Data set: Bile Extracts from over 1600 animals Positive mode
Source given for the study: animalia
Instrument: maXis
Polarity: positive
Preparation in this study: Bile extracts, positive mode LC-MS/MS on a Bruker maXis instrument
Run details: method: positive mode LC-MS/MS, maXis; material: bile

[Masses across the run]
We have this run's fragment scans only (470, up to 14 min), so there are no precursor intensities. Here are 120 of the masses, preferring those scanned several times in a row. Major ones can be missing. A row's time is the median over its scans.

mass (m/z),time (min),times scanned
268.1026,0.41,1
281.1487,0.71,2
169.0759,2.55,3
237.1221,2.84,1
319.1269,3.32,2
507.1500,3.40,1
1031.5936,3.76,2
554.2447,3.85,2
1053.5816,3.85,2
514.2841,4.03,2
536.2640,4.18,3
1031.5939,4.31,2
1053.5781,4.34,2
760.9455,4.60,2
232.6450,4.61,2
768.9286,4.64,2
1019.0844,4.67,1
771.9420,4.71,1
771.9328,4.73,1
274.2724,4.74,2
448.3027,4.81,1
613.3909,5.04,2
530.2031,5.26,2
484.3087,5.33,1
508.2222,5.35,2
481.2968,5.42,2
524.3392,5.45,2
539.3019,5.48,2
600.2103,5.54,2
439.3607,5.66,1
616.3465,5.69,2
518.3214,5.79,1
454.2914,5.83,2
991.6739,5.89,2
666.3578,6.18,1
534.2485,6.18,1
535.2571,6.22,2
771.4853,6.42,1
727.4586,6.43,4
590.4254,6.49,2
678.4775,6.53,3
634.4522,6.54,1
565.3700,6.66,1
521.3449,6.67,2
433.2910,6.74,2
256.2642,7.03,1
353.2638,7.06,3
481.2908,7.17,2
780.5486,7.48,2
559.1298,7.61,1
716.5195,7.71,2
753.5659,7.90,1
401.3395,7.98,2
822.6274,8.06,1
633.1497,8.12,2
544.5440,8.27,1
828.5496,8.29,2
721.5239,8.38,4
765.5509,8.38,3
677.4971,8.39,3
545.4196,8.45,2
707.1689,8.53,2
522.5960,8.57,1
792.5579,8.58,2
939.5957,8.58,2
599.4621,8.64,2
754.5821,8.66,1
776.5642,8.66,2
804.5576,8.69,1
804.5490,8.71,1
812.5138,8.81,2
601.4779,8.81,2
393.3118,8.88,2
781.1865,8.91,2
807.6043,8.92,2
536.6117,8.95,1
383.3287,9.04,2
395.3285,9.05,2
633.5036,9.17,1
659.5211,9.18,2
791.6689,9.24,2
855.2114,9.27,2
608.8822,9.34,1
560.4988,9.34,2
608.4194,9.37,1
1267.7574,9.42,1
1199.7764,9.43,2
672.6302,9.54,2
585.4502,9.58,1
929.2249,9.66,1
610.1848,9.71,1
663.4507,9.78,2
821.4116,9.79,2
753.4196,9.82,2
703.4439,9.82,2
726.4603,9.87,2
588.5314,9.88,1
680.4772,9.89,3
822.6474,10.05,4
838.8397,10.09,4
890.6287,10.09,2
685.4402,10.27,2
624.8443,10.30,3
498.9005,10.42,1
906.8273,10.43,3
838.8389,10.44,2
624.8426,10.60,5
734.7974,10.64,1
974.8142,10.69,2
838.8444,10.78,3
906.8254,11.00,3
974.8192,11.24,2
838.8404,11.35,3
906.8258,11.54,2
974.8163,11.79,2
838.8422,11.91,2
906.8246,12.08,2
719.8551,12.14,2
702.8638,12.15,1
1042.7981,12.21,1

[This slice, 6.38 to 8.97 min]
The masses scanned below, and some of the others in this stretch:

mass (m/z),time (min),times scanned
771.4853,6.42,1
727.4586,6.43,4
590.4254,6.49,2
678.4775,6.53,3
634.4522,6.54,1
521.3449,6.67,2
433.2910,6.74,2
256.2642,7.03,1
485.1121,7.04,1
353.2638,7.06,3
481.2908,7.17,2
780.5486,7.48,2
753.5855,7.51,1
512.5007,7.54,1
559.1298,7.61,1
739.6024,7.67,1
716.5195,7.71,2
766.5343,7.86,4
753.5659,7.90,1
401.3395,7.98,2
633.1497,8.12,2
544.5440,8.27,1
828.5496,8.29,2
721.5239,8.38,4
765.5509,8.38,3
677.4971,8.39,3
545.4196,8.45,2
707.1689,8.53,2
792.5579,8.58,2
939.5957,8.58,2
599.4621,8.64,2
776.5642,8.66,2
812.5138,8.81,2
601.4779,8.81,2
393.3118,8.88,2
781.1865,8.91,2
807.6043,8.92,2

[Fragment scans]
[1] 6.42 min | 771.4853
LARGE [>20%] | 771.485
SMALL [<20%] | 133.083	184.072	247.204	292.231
Tentatively the lipid PS 34:5 (C40H68NO10P, [M+NH4]+). A better scan would help confirm this. Estimated probability 0.67.
Annotated peaks: 184.072 C5H15NO4P+; 247.204 C17H27O+; 771.485 precursor

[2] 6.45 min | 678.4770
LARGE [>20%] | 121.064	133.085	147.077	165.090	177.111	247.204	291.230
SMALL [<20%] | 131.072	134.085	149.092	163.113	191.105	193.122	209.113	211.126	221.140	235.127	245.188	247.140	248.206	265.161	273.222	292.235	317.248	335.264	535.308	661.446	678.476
[M+NH4]+ of C35H64O11; a weak lead is CCCCCCCCCc1ccc(OCCOCCOCCOCCOCCOCCOCCOCCOCCOCCO)cc1 or something close to it. Estimated probability 0.52. Class: Phenol ethers.
Annotated peaks: 121.064 C8H9O+; 133.085 C6H13O3+; 163.113 C11H15O+; 165.090 C10H13O2+; 177.111 C8H17O4+; 191.105 C12H15O2+; 193.122 C12H17O2+; 221.140 C10H21O5+; 245.188 C17H25O+; 247.204 C17H27O+; 265.161 C19H21O+; 273.222 C19H29O+; 291.230 C19H31O2+; 317.248 C21H33O2+; 535.308 C26H47O11+; 661.446 C35H65O11+ loss of NH3; 678.476 precursor
Structure candidates for C35H64O11 [M+NH4]+, most likely first: CCCCCCCCCc1ccc(OCCOCCOCCOCCOCCOCCOCCOCCOCCOCCO)cc1 (0.34); CC(C)CC(C)CC(C)c1ccc(OCCOCCOCCOCCOCCOCCOCCOCCOCCOCCO)cc1 (0.06); CCC(C)CCC(CC)c1ccc(OCCOCCOCCOCCOCCOCCOCCOCCOCCOCCO)cc1 (0.06); CCCCCCC(C)(C)c1ccc(OCCOCCOCCOCCOCCOCCOCCOCCOCCOCCO)cc1 (0.04); CC(C)CCCCCCc1ccc(OCCOCCOCCOCCOCCOCCOCCOCCOCCOCCO)cc1 (0.03); not listed (0.47)

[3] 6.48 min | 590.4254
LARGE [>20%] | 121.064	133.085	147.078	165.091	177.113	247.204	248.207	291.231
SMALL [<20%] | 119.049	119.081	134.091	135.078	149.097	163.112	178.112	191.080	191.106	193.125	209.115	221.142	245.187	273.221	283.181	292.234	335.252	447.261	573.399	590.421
[M+NH4]+ of C31H56O9; a weak lead is CCCCCCCCCc1ccc(OCCOCCOCCOCCOCCOCCOCCOCCO)cc1 or something close to it. Estimated probability 0.52. Class: Benzene and substituted derivatives.
Annotated peaks: 119.049 C8H7O+; 121.064 C8H9O+; 149.097 C10H13O+; 163.112 C11H15O+; 165.091 C10H13O2+; 191.106 C12H15O2+; 247.204 C17H27O+; 273.221 C19H29O+; 291.231 C19H31O2+; 447.261 C22H39O9+; 573.399 C31H57O9+ loss of NH3; 590.421 precursor
Structure candidates for C31H56O9 [M+NH4]+, most likely first: CCCCCCC(C)(C)c1ccc(OCCOCCOCCOCCOCCOCCOCCOCCO)cc1 (0.19); CCCCCCCCCc1ccc(OCCOCCOCCOCCOCCOCCOCCOCCO)cc1 (0.19); not listed (0.62)

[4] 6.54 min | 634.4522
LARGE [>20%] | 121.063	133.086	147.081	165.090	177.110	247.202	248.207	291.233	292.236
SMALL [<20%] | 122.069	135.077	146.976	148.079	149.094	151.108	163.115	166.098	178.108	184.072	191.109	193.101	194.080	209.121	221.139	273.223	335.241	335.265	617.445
Tentatively Nonoxynol-9, CCCCCCCCCc1ccc(OCCOCCOCCOCCOCCOCCOCCOCCOCCO)cc1 (C33H60O10, [M+NH4]+). Estimated probability 0.50. Class: Phenol ethers.
Annotated peaks: 121.063 C8H9O+; 133.086 C6H13O3+; 147.081 C10H11O+; 165.090 C10H13O2+; 178.108 C7H16NO4+; 193.101 C15H13+; 194.080 C10H12NO3+; 221.139 C10H21O5+; 273.223 C19H29O+; 291.233 C19H31O2+; 335.241 C17H35O6+
Structure candidates for C33H60O10 [M+NH4]+, most likely first: Nonoxynol-9, CCCCCCCCCc1ccc(OCCOCCOCCOCCOCCOCCOCCOCCOCCO)cc1 (0.50); CCC(C)CCC(CC)c1ccc(OCCOCCOCCOCCOCCOCCOCCOCCOCCO)cc1 (0.07); CCC(C)CC(C)(CC)c1ccc(OCCOCCOCCOCCOCCOCCOCCOCCOCCO)cc1 (0.06); CCCCCCC(C)(C)c1ccc(OCCOCCOCCOCCOCCOCCOCCOCCOCCO)cc1 (0.05); not listed (0.32)

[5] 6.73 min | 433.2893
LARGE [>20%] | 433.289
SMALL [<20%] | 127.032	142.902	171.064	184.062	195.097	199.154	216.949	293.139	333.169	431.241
Best ion formula, uncertain: C24H42NaO5+. This ion alone may not settle the call.

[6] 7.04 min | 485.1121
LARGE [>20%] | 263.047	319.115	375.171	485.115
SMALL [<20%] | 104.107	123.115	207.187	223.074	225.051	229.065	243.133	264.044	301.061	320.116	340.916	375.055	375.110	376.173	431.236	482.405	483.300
Best ion formula, uncertain: C23H21F3N2NaO3S+. This ion alone may not settle the call. Estimated probability 0.81.
Annotated peaks: 104.107 C5H14NO+; 485.115 precursor

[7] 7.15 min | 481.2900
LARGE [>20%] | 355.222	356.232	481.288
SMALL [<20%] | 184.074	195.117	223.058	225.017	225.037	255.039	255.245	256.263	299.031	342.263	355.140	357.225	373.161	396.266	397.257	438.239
Likely formula C28H42O5 ([M+Na]+, ion C28H42NaO5+). Estimated probability 0.75.
Annotated peaks: 195.117 C15H15+; 355.222 C21H32NaO3+; 481.288 precursor

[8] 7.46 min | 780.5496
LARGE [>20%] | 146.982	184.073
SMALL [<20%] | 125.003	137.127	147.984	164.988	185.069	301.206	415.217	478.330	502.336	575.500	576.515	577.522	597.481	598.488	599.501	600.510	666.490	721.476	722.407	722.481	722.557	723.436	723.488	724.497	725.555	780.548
Best ion formula, uncertain: C42H80NNaO8P+. Estimated probability 0.62. Class: Glycerophospholipids.
Annotated peaks: 146.982 C2H5NaO4P+; 577.522 C37H69O4+; 721.476 C39H71NaO8P+ loss of C3H9N; 723.488 C39H73NaO8P+ loss of C3H7N; 780.548 precursor

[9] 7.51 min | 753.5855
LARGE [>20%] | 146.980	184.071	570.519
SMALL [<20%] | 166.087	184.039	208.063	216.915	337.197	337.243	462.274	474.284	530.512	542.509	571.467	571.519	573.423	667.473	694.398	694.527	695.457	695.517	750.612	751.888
Best ion formula, uncertain: C41H83N2NaO6P+. A better scan would help confirm this. Estimated probability 0.71.
Annotated peaks: 166.087 C9H12NO2+; 667.473 C35H69N2NaO6P+ loss of C6H14

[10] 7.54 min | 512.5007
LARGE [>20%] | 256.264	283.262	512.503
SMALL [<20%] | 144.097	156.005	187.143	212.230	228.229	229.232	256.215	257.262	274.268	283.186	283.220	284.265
Ion formula C32H66NO3+; adduct and structure open. A better scan would help confirm this. Estimated probability 0.96.
Annotated peaks: 256.264 C16H34NO+; 283.262 C18H35O2+; 512.503 precursor

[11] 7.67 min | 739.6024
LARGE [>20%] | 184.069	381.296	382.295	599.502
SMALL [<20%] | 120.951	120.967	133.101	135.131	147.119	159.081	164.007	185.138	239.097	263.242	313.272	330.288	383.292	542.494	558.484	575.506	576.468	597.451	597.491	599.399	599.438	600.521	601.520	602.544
Ion formula C42H84NaO8+; adduct and structure open. A better scan would help confirm this. Estimated probability 0.94.
Annotated peaks: 133.101 C10H13+; 159.081 C11H11O+; 313.272 C19H37O3+; 381.296 C21H42NaO4+; 601.520 C39H69O4+

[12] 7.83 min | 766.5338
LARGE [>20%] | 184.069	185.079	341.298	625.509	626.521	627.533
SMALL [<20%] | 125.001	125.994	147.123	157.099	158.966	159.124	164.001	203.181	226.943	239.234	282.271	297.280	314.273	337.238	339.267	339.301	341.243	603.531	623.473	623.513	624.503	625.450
Ion formula C43H77NO8P+; adduct and structure open. Estimated probability 0.93. Class: Glycerophospholipids.
Annotated peaks: 125.001 C2H6O4P+; 125.994 CH5NO4P+; 157.099 C12H13+; 185.079 C9H13O4+; 297.280 C19H37O2+; 337.238 C20H33O4+; 341.243 C16H38O5P+; 603.531 C39H71O4+; 623.513 C38H72O4P+; 626.521 C37H73NO4P+; 627.533 C41H71O4+

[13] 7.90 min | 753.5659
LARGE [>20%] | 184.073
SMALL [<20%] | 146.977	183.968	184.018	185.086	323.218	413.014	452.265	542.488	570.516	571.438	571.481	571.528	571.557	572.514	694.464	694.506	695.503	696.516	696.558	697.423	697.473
Best ion formula, uncertain: C43H79NO7P+.

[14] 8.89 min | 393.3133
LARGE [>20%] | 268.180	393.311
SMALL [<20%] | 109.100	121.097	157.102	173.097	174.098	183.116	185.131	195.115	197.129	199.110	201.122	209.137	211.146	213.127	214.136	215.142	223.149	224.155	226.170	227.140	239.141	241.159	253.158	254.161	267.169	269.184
Best ion formula, uncertain: C28H41O+. The call may need more than this one scan. Estimated probability 0.59.
Annotated peaks: 109.100 C8H13+; 173.097 C12H13O+; 183.116 C14H15+; 199.110 C14H15O+; 211.146 C16H19+; 215.142 C15H19O+; 239.141 C17H19O+; 241.159 C17H21O+; 253.158 C18H21O+; 393.311 precursor
Structure candidates for C28H40O [M+H]+, most likely first: Ergosta-4,6,8(14),22-tetraen-3-one, CC(C)C(C)C=CC(C)C1CCC2=C3C=CC4=CC(=O)CCC4(C)C3CCC21C (0.22); not listed (0.78)

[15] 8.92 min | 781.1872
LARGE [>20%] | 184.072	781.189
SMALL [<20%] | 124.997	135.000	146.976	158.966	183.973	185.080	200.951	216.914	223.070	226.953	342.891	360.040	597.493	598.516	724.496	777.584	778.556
Likely siloxane background ion. A better scan would help confirm this. Estimated probability 0.93.

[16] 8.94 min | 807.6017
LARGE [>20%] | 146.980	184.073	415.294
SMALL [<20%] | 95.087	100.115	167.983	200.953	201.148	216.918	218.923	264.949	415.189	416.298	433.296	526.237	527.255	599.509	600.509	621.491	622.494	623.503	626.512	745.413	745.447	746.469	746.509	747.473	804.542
Tentatively the lipid PC O-38:7 (C46H80NO7P, [M+NH4]+). Estimated probability 0.59.
Annotated peaks: 95.087 C7H11+; 184.073 C5H15NO4P+; 600.509 C35H71NO4P+; 621.491 C33H70N2O6P+; 622.494 C37H69NO4P+

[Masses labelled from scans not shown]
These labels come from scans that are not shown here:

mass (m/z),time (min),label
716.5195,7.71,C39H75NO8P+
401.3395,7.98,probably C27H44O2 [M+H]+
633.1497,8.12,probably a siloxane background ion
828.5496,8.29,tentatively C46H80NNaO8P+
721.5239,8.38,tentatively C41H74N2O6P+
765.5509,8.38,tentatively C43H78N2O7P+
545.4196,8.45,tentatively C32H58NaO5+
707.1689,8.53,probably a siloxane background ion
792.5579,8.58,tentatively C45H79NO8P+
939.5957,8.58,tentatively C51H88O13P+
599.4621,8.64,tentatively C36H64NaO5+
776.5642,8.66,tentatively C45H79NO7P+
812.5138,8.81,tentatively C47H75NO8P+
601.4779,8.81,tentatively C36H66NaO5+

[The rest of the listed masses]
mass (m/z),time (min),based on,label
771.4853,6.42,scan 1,"tentatively PS 34:5, C40H68NO10P [M+NH4]+"
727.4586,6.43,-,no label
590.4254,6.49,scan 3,"tentatively CCCCCCCCCc1ccc(OCCOCCOCCOCCOCCOCCOCCOCCO)cc1 or an isomer, C31H56O9 [M+NH4]+, usually a lab contaminant"
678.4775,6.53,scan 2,"tentatively CCCCCCCCCc1ccc(OCCOCCOCCOCCOCCOCCOCCOCCOCCOCCO)cc1 or an isomer, C35H64O11 [M+NH4]+, usually a lab contaminant"
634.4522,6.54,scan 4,"tentatively Nonoxynol-9, C33H60O10 [M+NH4]+, usually a lab contaminant"
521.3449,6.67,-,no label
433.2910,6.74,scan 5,tentatively C24H42NaO5+
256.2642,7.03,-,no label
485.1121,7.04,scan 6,tentatively C23H21F3N2NaO3S+
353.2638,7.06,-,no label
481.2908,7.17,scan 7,probably C28H42O5 [M+Na]+
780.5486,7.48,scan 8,tentatively C42H80NNaO8P+
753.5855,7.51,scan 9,tentatively C41H83N2NaO6P+
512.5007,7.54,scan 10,probably C32H66NO3+
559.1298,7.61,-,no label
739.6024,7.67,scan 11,probably C42H84NaO8+
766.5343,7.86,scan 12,C43H77NO8P+
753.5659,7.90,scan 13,perhaps an isotope peak of C43H79NO7P+
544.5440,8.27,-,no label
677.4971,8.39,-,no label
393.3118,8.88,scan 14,tentatively C28H41O+
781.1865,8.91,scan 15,probably a siloxane background ion
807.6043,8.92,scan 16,"tentatively PC O-38:7, C46H80NO7P [M+NH4]+"